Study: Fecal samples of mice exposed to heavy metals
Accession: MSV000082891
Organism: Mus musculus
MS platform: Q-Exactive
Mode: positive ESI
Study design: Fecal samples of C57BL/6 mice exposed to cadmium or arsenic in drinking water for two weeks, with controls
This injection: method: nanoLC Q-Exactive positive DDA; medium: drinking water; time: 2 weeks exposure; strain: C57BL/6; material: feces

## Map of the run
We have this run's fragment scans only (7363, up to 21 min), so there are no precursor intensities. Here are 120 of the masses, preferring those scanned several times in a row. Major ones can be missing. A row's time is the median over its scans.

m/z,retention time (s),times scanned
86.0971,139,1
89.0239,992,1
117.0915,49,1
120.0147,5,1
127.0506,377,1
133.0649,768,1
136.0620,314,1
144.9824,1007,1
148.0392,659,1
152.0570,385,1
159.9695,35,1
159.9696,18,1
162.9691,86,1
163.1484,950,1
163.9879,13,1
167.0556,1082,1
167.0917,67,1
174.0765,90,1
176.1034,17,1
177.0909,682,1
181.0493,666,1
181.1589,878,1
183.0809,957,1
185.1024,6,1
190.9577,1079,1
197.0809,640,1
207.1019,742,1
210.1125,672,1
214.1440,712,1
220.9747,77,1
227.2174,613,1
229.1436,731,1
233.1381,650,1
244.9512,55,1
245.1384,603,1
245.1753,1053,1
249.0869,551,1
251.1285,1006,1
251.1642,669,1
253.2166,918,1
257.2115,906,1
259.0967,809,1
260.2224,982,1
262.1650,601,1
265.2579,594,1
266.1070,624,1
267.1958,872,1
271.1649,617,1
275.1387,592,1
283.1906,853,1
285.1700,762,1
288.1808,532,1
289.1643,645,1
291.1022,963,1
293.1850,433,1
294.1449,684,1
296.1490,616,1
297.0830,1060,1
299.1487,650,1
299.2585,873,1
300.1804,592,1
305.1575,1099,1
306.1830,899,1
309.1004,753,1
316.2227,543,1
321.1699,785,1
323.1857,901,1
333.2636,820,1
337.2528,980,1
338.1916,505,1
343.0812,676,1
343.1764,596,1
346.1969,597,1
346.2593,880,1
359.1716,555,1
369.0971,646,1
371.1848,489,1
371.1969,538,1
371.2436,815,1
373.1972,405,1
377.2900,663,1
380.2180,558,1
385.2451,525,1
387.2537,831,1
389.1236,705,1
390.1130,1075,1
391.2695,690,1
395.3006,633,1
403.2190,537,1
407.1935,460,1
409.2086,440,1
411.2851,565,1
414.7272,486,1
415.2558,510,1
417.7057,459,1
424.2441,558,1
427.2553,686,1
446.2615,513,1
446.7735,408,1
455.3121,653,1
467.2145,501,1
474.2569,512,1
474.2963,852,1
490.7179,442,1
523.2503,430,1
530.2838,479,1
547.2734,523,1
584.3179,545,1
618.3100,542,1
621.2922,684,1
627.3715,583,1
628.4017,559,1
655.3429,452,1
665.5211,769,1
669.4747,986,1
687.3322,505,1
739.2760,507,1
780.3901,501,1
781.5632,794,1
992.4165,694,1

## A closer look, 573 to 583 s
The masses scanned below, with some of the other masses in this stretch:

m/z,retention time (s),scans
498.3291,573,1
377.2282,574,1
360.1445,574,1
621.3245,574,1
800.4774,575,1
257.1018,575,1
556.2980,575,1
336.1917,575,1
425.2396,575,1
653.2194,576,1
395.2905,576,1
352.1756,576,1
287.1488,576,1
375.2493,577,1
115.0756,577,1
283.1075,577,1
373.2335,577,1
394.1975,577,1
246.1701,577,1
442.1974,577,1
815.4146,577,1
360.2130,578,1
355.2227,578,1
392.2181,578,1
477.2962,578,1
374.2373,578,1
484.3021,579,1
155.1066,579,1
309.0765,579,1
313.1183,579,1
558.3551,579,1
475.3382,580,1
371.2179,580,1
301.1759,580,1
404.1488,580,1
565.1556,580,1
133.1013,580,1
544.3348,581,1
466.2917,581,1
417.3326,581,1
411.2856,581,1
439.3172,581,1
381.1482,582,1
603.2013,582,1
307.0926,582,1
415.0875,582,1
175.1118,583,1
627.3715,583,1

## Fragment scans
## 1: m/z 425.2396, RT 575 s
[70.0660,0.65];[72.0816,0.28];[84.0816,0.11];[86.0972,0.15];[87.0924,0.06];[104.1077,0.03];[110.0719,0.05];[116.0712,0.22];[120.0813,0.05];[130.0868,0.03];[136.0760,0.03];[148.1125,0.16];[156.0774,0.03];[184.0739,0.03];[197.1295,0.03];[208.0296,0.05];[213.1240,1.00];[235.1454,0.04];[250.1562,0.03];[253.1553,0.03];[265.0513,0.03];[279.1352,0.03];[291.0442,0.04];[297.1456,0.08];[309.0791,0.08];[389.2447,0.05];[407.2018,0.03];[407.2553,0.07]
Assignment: Composition C20H33N4O6+; not identified further. Confidence 0.99.
Assigned peaks: m/z 70.0660 C4H8N+; m/z 72.0816 C4H10N+; m/z 84.0816 C5H10N+; m/z 86.0972 C5H12N+; m/z 87.0924 C4H11N2+; m/z 110.0719 C5H8N3+; m/z 116.0712 C5H10NO2+; m/z 120.0813 C8H10N+; m/z 148.1125 C10H14N+; m/z 213.1240 C10H17N2O3+; m/z 297.1456 C14H21N2O5+ loss of C6H12N2O

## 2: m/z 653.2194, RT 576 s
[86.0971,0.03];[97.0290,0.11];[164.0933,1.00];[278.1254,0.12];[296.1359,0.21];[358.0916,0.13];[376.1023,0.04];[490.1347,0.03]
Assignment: Tentatively CN(C)c1ncnc2c1ncn2C1OC(COP(=O)(O)OCC2OC(n3cnc4c(N(C)C)ncnc43)C(O)C2O)C(O)C1O or a related isomer (C24H33N10O10P, [M+H]+). Confidence 0.51.
Assigned peaks: m/z 97.0290 C5H5O2+
Chance of each structure for C24H33N10O10P [M+H]+: CN(C)c1ncnc2c1ncn2C1OC(COP(=O)(O)OCC2OC(n3cnc4c(N(C)C)ncnc43)C(O)C2O)C(O)C1O, p=35%; CN(C)c1ncnc2c1ncn2C1OC(COP(=O)(O)OC2C(CO)OC(n3cnc4c(N(C)C)ncnc43)C2O)C(O)C1O (in silico), p=5%; CN(C)c1ncnc2c1ncn2C1OC(COP(=O)(O)OC2C(O)C(CO)OC2n2cnc3c(N(C)C)ncnc32)C(O)C1O (in silico), p=5%; none of these, p=55%

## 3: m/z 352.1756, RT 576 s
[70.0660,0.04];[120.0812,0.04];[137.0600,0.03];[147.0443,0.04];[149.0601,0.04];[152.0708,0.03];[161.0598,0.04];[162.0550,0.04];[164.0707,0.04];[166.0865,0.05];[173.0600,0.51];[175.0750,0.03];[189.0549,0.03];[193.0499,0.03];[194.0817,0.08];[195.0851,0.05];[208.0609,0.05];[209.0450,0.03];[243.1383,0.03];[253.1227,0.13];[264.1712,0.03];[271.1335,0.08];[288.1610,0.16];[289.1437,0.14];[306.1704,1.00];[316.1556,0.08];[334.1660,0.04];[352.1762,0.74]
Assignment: C18H26NO6+; most likely C18H25NO6 as [M+H]+. No structure assigned. Confidence 0.86.
Assigned peaks: m/z 147.0443 C9H7O2+; m/z 164.0707 C9H10NO2+ loss of C9H16O4; m/z 166.0865 C9H12NO2+ loss of C9H14O4; m/z 173.0600 C11H9O2+ loss of C7H17NO4; m/z 194.0817 C10H12NO3+ loss of C8H14O3; m/z 208.0609 C10H10NO4+ loss of C8H16O2; m/z 253.1227 C17H17O2+; m/z 271.1335 C17H19O3+; m/z 288.1610 C17H22NO3+ loss of CH2O2 + H2O; m/z 289.1437 C17H21O4+ loss of CH5NO2; m/z 306.1704 C17H24NO4+ loss of CH2O2; m/z 316.1556 C18H22NO4+ loss of 2 H2O; m/z 334.1660 C18H24NO5+ loss of H2O; m/z 352.1762 C18H26NO6+ (precursor)
Chance of each structure for C18H25NO6 [M+H]+: O=C(O)CCCCCCCC1NC(C(=O)O)Cc2cc(O)c(O)cc21 (in silico), p=15%; none of these, p=85%

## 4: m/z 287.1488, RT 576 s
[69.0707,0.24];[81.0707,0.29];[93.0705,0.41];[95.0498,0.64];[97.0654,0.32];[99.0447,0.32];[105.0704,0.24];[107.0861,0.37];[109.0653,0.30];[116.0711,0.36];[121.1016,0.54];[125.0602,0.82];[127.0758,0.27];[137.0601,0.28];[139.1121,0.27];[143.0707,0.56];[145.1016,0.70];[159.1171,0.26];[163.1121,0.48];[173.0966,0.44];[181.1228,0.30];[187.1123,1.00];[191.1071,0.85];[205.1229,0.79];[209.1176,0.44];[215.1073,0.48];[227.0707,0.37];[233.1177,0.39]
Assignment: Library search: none. Formula: undetermined. Neutral losses: 3 H2O to 233.1177, C6H12O6 to 107.0861. By mass alone: 145.1016 C11H13+, 125.0602 C7H9O2+, 121.1016 C9H13+, 116.0711 C5H10NO2+, 109.0653 C7H9O+, 107.0861 C8H11+, 105.0704 C8H9+, 99.0447 C5H7O2+, 97.0654 C6H9O+, 95.0498 C6H7O+, 93.0705 C7H9+, 81.0707 C6H9+, 69.0707 C5H9+.

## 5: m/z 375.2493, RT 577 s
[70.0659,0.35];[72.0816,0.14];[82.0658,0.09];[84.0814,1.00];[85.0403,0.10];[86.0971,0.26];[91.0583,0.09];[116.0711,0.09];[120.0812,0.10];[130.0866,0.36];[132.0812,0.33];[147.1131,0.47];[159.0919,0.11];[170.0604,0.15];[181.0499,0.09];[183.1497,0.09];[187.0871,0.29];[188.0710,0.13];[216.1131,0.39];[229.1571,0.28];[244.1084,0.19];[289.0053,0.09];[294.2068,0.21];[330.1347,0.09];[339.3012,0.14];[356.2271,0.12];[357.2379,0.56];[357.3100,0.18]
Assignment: C18H35N2O6+; most likely C18H34N2O6 as [M+H]+. No structure assigned. Confidence 0.96.
Assigned peaks: m/z 70.0659 C4H8N+; m/z 72.0816 C4H10N+; m/z 82.0658 C5H8N+; m/z 84.0814 C5H10N+; m/z 85.0403 C3H5N2O+; m/z 86.0971 C5H12N+; m/z 116.0711 C5H10NO2+; m/z 120.0812 C8H10N+; m/z 130.0866 C6H12NO2+; m/z 132.0812 C9H10N+; m/z 147.1131 C6H15N2O2+; m/z 159.0919 C10H11N2+; m/z 170.0604 C11H8NO+; m/z 181.0499 C9H9O4+; m/z 183.1497 C10H19N2O+ loss of C8H16O5; m/z 187.0871 C11H11N2O+; m/z 188.0710 C11H10NO2+; m/z 294.2068 C17H28NO3+

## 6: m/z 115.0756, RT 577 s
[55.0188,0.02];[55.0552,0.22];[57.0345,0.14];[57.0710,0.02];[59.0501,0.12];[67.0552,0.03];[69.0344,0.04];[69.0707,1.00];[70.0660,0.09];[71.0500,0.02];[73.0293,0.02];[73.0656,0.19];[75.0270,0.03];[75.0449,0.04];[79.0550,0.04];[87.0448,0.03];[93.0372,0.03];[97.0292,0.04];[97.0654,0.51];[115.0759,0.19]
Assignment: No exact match. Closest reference: Mevalolactone, CC1(O)CCOC(=O)C1 ([M+H]+ 131.0703), shifted by -15.9949 (-O). That gives C6H10O2 ([M+H]+). Probably one oxygen fewer (a deoxy form); the site is not known. Treat the relationship as a lead only.
Assigned peaks: m/z 55.0552 C4H7+ loss of C2H4O2; m/z 57.0710 C4H9+ loss of C2H2O2; m/z 59.0501 C3H7O+ loss of C3H4O; m/z 67.0552 C5H7+ loss of CH4O2; m/z 69.0344 C4H5O+ loss of C2H6O; m/z 69.0707 C5H9+ loss of CH2O2; m/z 71.0500 C4H7O+ loss of C2H4O; m/z 73.0656 C4H9O+ loss of C2H2O; m/z 79.0550 C6H7+ loss of 2 H2O; m/z 87.0448 C4H7O2+ loss of C2H4; m/z 97.0654 C6H9O+ loss of H2O; m/z 115.0759 C6H11O2+ (precursor)

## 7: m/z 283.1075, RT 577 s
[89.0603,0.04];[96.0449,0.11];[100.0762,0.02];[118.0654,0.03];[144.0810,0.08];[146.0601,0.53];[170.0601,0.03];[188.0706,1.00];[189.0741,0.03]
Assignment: Composition C16H15N2O3+; not identified further. Confidence 0.94.
Assigned peaks: m/z 96.0449 C5H6NO+ loss of C11H9NO2; m/z 144.0810 C10H10N+ loss of C6H5NO3; m/z 146.0601 C9H8NO+ loss of C7H7NO2; m/z 188.0706 C11H10NO2+ loss of C5H5NO
Chance of each structure for C16H15N2O3 [M]+: O=C(O)C(Cc1c[nH]c2ccccc12)[n+]1cccc(O)c1 (in silico), p=23%; none of these, p=77%

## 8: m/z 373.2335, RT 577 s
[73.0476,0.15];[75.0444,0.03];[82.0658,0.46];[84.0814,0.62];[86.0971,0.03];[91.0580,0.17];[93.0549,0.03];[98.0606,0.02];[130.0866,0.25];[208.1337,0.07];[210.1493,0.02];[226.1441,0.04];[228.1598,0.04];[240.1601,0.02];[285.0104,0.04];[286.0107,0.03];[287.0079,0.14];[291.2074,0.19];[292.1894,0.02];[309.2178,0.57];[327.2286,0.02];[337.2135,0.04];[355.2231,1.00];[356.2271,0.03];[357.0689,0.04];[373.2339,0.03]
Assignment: C18H33N2O6+; most likely C18H32N2O6 as [M+H]+. No structure assigned. Confidence 0.92.
Assigned peaks: m/z 82.0658 C5H8N+; m/z 84.0814 C5H10N+; m/z 130.0866 C6H12NO2+; m/z 208.1337 C12H18NO2+ loss of C6H15NO4; m/z 291.2074 C17H27N2O2+; m/z 309.2178 C17H29N2O3+ loss of CH2O2 + H2O; m/z 337.2135 C18H29N2O4+ loss of 2 H2O; m/z 355.2231 C18H31N2O5+ loss of H2O; m/z 373.2339 C18H33N2O6+ (precursor)

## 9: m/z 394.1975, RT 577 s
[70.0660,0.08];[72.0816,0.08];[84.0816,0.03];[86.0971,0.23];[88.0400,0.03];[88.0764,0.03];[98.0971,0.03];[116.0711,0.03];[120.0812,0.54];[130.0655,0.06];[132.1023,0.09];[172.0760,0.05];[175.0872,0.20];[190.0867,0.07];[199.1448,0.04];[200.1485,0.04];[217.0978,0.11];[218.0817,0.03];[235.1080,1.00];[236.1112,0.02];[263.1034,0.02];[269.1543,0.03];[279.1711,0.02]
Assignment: C19H28N3O6+; most likely C19H27N3O6 as [M+H]+. No structure assigned. Confidence 0.97. Likely class: Polypeptides.
Assigned peaks: m/z 70.0660 C4H8N+; m/z 72.0816 C4H10N+; m/z 86.0971 C5H12N+; m/z 120.0812 C8H10N+; m/z 130.0655 C9H8N+; m/z 132.1023 C6H14NO2+; m/z 172.0760 C11H10NO+; m/z 175.0872 C10H11N2O+; m/z 190.0867 C11H12NO2+; m/z 217.0978 C12H13N2O2+ loss of C7H15NO4; m/z 235.1080 C12H15N2O3+ loss of C7H13NO3

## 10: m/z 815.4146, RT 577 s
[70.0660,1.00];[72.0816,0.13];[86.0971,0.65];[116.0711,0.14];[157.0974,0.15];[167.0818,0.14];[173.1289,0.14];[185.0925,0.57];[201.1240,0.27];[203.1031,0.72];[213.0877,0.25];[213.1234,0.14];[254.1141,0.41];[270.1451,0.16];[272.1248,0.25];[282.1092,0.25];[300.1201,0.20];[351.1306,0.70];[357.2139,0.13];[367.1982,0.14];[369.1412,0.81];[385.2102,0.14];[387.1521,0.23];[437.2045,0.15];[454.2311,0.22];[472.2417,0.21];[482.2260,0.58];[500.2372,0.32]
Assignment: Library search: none. Formula: undetermined. By mass alone: 116.0711 C5H10NO2+, 86.0971 C5H12N+, 72.0816 C4H10N+, 70.0660 C4H8N+. Often a marker: 86.0971 (leucine or isoleucine immonium), 70.0660 (proline immonium); isomers are possible.

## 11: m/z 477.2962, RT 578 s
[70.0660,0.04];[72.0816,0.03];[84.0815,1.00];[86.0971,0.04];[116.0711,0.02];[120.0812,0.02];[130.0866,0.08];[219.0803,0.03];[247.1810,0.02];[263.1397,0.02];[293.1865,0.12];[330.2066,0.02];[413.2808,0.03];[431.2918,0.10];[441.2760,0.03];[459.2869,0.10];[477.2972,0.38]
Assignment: Composition C26H41N2O6+; not identified further. Confidence 0.99.
Assigned peaks: m/z 70.0660 C4H8N+; m/z 84.0815 C5H10N+; m/z 130.0866 C6H12NO2+; m/z 293.1865 C16H25N2O3+ loss of C10H16O3; m/z 431.2918 C25H39N2O4+ loss of CH2O2; m/z 459.2869 C26H39N2O5+ loss of H2O; m/z 477.2972 C26H41N2O6+ (precursor)
Chance of each structure: CCCCCC(O)C=CC1=C(CC=CCCCC(=O)O)C(C)(O)N(CCCCC(N)C(=O)O)C1=O as [M+H-H2O]+, p=8%; CCCCCC(=O)C=CC1=C(CC=CCCCC(=O)O)C(C)N(CCCCC(N)C(=O)O)C1=O as [M+H]+ (in silico), p=4%; none of these, p=88%

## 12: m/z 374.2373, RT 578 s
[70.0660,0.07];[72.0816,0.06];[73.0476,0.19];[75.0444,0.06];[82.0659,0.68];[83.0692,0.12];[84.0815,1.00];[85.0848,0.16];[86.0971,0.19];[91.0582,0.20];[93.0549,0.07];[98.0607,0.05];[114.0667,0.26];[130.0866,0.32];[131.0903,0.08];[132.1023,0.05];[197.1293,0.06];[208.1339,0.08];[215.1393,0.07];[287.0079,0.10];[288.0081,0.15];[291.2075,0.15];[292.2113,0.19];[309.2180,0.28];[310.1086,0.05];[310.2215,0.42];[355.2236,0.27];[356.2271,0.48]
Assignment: C18H33N2O6+; most likely C18H32N2O6 as [M+H]+. No structure assigned. The selected precursor is its M+1 isotope peak. Confidence 0.84.

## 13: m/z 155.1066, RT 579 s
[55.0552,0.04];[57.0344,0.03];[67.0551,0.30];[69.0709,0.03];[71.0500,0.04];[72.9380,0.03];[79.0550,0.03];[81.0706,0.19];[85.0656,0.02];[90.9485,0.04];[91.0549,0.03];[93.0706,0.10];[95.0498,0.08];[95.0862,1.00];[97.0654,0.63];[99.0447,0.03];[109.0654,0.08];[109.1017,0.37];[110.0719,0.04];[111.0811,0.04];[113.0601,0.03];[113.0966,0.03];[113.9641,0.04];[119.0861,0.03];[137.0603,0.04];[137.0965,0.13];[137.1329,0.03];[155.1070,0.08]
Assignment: C9H15O2+; most likely C9H14O2 as [M+H]+. No structure assigned. Confidence 0.86.
Assigned peaks: m/z 67.0551 C5H7+ loss of C4H8O2; m/z 71.0500 C4H7O+ loss of C5H8O; m/z 81.0706 C6H9+ loss of C3H6O2; m/z 93.0706 C7H9+ loss of C2H6O2; m/z 95.0498 C6H7O+ loss of C3H8O; m/z 95.0862 C7H11+ loss of C2H4O2; m/z 97.0654 C6H9O+ loss of C3H6O; m/z 109.0654 C7H9O+ loss of C2H6O; m/z 109.1017 C8H13+ loss of CH2O2; m/z 111.0811 C7H11O+ loss of C2H4O; m/z 137.0965 C9H13O+ loss of H2O; m/z 155.1070 C9H15O2+ (precursor)

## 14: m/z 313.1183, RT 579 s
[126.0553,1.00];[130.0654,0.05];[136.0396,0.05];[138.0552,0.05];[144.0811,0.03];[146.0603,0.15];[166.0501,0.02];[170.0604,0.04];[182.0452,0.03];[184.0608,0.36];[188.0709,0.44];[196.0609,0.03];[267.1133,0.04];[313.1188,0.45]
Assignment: C17H17N2O4+; most likely C17H16N2O4 as [M+H]+. No structure assigned. Confidence 1.00.
Assigned peaks: m/z 126.0553 C6H8NO2+ loss of C11H9NO2; m/z 130.0654 C9H8N+ loss of C8H9NO4; m/z 136.0396 C7H6NO2+ loss of C10H11NO2; m/z 138.0552 C7H8NO2+ loss of C10H9NO2; m/z 146.0603 C9H8NO+ loss of C8H9NO3; m/z 170.0604 C11H8NO+ loss of C6H9NO3; m/z 184.0608 C8H10NO4+ loss of C9H7N; m/z 188.0709 C11H10NO2+ loss of C6H7NO2; m/z 313.1188 C17H17N2O4+ (precursor)
Chance of each structure for C17H16N2O4 [M+H]+: Calipyridone C, Cc1cc(O)cc(=O)n1C(Cc1c[nH]c2ccccc12)C(=O)O, p=50%; 2-(2,6-dihydroxyanilino)-3-(1H-indol-3-yl)propanoic acid, O=C(O)C(Cc1c[nH]c2ccccc12)Nc1c(O)cccc1O, p=3%; none of these, p=47%

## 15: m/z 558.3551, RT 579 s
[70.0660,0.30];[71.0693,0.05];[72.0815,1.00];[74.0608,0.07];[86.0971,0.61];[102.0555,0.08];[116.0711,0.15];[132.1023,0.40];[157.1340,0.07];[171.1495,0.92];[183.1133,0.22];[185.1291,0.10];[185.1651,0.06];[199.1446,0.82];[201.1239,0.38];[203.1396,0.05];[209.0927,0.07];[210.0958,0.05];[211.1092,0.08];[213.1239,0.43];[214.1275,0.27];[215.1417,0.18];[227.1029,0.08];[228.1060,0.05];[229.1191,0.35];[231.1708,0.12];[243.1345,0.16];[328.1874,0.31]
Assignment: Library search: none. Tentative formulas, best first: C31H48N3O6+ 0.31. By mass alone: 116.0711 C5H10NO2+, 102.0555 C4H8NO2+, 86.0971 C5H12N+, 74.0608 C3H8NO+, 72.0815 C4H10N+, 70.0660 C4H8N+. Often a marker: 86.0971 (leucine or isoleucine immonium), 70.0660 (proline immonium); isomers are possible.

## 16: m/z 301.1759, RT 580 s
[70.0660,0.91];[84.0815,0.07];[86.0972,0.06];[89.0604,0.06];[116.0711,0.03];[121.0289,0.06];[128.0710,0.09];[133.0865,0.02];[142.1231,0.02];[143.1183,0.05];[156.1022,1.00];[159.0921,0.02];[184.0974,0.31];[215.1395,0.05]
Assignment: C14H25N2O5+; most likely C14H24N2O5 as [M+H]+. No structure assigned. Confidence 0.93.
Assigned peaks: m/z 70.0660 C4H8N+; m/z 84.0815 C5H10N+; m/z 86.0972 C5H12N+; m/z 89.0604 C4H9O2+; m/z 121.0289 C7H5O2+; m/z 128.0710 C6H10NO2+ loss of C8H15NO3; m/z 143.1183 C7H15N2O+ loss of C7H10O4; m/z 156.1022 C8H14NO2+ loss of C6H11NO3; m/z 184.0974 C9H14NO3+ loss of C5H11NO2; m/z 215.1395 C10H19N2O3+ loss of C4H6O2
Chance of each structure for C14H24N2O5 [M+H]+: CC(O)CC(=O)N1CCCC1C(=O)NC(C(=O)O)C(C)C (in silico), p=13%; none of these, p=87%

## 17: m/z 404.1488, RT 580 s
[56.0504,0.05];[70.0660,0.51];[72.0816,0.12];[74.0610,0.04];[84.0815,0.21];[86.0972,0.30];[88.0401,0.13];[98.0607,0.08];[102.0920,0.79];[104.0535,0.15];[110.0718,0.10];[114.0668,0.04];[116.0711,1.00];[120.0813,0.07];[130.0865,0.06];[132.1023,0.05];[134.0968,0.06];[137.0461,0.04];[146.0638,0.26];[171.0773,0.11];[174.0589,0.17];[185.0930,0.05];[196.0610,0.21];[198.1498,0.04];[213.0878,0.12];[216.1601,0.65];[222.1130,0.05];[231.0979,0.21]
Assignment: C16H26N3O7S+; most likely C16H25N3O7S as [M+H]+. No structure assigned. Confidence 0.96.
Assigned peaks: m/z 56.0504 C3H6N+; m/z 70.0660 C4H8N+; m/z 72.0816 C4H10N+; m/z 74.0610 C3H8NO+; m/z 84.0815 C5H10N+; m/z 86.0972 C5H12N+; m/z 88.0401 C3H6NO2+; m/z 98.0607 C5H8NO+; m/z 102.0920 C5H12NO+; m/z 104.0535 C4H10NS+; m/z 110.0718 C5H8N3+; m/z 114.0668 C4H8N3O+; m/z 116.0711 C5H10NO2+; m/z 120.0813 C8H10N+; m/z 130.0865 C6H12NO2+; m/z 132.1023 C6H14NO2+; m/z 134.0968 C9H12N+; m/z 146.0638 C6H12NOS+; m/z 171.0773 C7H11N2O3+; m/z 174.0589 C7H12NO2S+; m/z 185.0930 C8H13N2O3+; m/z 196.0610 C9H10NO4+; m/z 198.1498 C11H20NO2+; m/z 213.0878 C9H13N2O4+ loss of C7H13NO3S; m/z 216.1601 C11H22NO3+ loss of C5H4N2O4S; m/z 222.1130 C12H16NO3+ loss of C4H10N2O4S; m/z 231.0979 C9H15N2O5+ loss of C7H11NO2S
Chance of each structure for C16H25N3O7S [M+H]+: CSCCC(NC(C)=O)C(=O)NC(CC(=O)O)C(=O)N1CCCC1C(=O)O (in silico), p=22%; none of these, p=78%

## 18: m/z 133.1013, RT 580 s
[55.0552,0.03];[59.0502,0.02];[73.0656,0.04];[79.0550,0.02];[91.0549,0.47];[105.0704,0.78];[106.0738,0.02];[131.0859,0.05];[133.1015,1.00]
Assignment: Composition C10H13+; not identified further. Confidence 1.00.
Assigned peaks: m/z 55.0552 C4H7+ loss of C6H6; m/z 91.0549 C7H7+ loss of C3H6; m/z 105.0704 C8H9+ loss of C2H4; m/z 133.1015 C10H13+ (precursor)

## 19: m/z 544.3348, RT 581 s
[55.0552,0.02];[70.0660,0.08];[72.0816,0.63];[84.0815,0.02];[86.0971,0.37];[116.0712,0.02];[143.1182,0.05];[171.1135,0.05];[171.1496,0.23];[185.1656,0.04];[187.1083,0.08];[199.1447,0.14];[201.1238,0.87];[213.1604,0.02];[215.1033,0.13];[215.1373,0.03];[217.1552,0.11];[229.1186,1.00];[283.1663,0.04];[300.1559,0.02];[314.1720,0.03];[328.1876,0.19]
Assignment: C25H46N5O8+; most likely C25H45N5O8 as [M+H]+. No structure assigned. Confidence 0.97.
Assigned peaks: m/z 70.0660 C4H8N+; m/z 72.0816 C4H10N+; m/z 86.0971 C5H12N+; m/z 143.1182 C7H15N2O+; m/z 171.1135 C8H15N2O2+; m/z 171.1496 C9H19N2O+; m/z 187.1083 C8H15N2O3+; m/z 199.1447 C10H19N2O2+; m/z 201.1238 C9H17N2O3+; m/z 215.1033 C9H15N2O4+; m/z 217.1552 C10H21N2O3+; m/z 229.1186 C10H17N2O4+; m/z 283.1663 C14H23N2O4+; m/z 328.1876 C15H26N3O5+

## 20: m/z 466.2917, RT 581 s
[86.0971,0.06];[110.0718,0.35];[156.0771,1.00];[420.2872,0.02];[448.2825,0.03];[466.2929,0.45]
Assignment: C24H40N3O6+; most likely C24H39N3O6 as [M+H]+. No structure assigned. Confidence 0.79.
Assigned peaks: m/z 86.0971 C5H12N+; m/z 110.0718 C5H8N3+; m/z 156.0771 C6H10N3O2+; m/z 466.2929 C24H40N3O6+ (precursor)

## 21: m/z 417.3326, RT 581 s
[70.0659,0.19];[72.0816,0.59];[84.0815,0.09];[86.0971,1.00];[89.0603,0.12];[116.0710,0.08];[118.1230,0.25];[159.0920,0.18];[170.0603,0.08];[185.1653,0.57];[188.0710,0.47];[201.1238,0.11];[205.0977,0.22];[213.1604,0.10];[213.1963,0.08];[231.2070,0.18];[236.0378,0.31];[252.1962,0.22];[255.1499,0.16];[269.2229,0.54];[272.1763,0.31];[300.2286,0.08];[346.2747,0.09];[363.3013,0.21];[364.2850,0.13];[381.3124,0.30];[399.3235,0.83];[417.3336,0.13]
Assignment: C22H45N2O5+; most likely C22H44N2O5 as [M+H]+. No structure assigned. Confidence 0.77.
Assigned peaks: m/z 70.0659 C4H8N+; m/z 72.0816 C4H10N+; m/z 84.0815 C5H10N+; m/z 86.0971 C5H12N+; m/z 116.0710 C5H10NO2+; m/z 118.1230 C6H16NO+; m/z 159.0920 C10H11N2+; m/z 185.1653 C10H21N2O+; m/z 201.1238 C9H17N2O3+; m/z 213.1604 C11H21N2O2+; m/z 213.1963 C12H25N2O+; m/z 231.2070 C12H27N2O2+ loss of C10H18O3; m/z 269.2229 C15H29N2O2+ loss of C7H16O3; m/z 346.2747 C22H36NO2+; m/z 363.3013 C22H39N2O2+ loss of 3 H2O; m/z 364.2850 C22H38NO3+ loss of 2 H2O + NH3; m/z 381.3124 C22H41N2O3+ loss of 2 H2O; m/z 399.3235 C22H43N2O4+ loss of H2O; m/z 417.3336 C22H45N2O5+ (precursor)

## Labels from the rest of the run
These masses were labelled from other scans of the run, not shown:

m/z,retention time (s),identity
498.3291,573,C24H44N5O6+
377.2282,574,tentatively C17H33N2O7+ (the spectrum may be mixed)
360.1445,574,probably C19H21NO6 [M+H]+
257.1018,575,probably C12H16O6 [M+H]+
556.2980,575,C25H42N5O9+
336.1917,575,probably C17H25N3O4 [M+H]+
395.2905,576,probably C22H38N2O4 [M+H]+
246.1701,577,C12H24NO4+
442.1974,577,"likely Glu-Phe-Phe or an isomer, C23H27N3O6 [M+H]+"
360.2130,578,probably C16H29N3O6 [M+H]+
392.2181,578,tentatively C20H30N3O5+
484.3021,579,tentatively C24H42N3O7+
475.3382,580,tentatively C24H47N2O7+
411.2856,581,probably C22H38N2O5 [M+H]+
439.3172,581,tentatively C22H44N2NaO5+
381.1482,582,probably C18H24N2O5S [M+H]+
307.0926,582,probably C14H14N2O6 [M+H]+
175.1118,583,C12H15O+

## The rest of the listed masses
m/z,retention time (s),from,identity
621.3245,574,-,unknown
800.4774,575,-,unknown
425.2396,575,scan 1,C20H33N4O6+
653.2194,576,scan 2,"tentatively CN(C)c1ncnc2c1ncn2C1OC(COP(=O)(O)OCC2OC(n3cnc4c(N(C)C)ncnc43)C(O)C2O)C(O)C1O or an isomer, C24H33N10O10P [M+H]+"
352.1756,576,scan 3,probably C18H25NO6 [M+H]+
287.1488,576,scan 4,unknown
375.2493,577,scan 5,probably C18H34N2O6 [M+H]+
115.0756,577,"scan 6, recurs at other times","probably C6H10O2 [M+H]+ (perhaps background, or a peak's tail)"
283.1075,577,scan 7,C16H15N2O3+
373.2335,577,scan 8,probably C18H32N2O6 [M+H]+
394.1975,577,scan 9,probably C19H27N3O6 [M+H]+
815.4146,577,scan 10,unknown
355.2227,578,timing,probably [M+H-H2O]+ of the molecule that gives 373.2335 (C18H32N2O6)
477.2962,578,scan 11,C26H41N2O6+
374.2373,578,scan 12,perhaps an isotope peak of C18H33N2O6+
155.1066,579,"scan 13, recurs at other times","probably C9H14O2 [M+H]+ (perhaps background, or a peak's tail)"
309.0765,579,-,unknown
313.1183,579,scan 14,probably C17H16N2O4 [M+H]+
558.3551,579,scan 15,unknown
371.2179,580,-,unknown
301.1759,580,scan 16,probably C14H24N2O5 [M+H]+
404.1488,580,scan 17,probably C16H25N3O7S [M+H]+
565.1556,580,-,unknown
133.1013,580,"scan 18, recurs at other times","C10H13+ (perhaps background, or a peak's tail)"
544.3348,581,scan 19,probably C25H45N5O8 [M+H]+
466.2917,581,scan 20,probably C24H39N3O6 [M+H]+
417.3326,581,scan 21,probably C22H44N2O5 [M+H]+
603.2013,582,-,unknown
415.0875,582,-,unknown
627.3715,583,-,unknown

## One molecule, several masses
- At 577 s, 2 masses probably come from one molecule, C18H32N2O6: 373.2335 [M+H]+ and 355.2227 [M+H-H2O]+.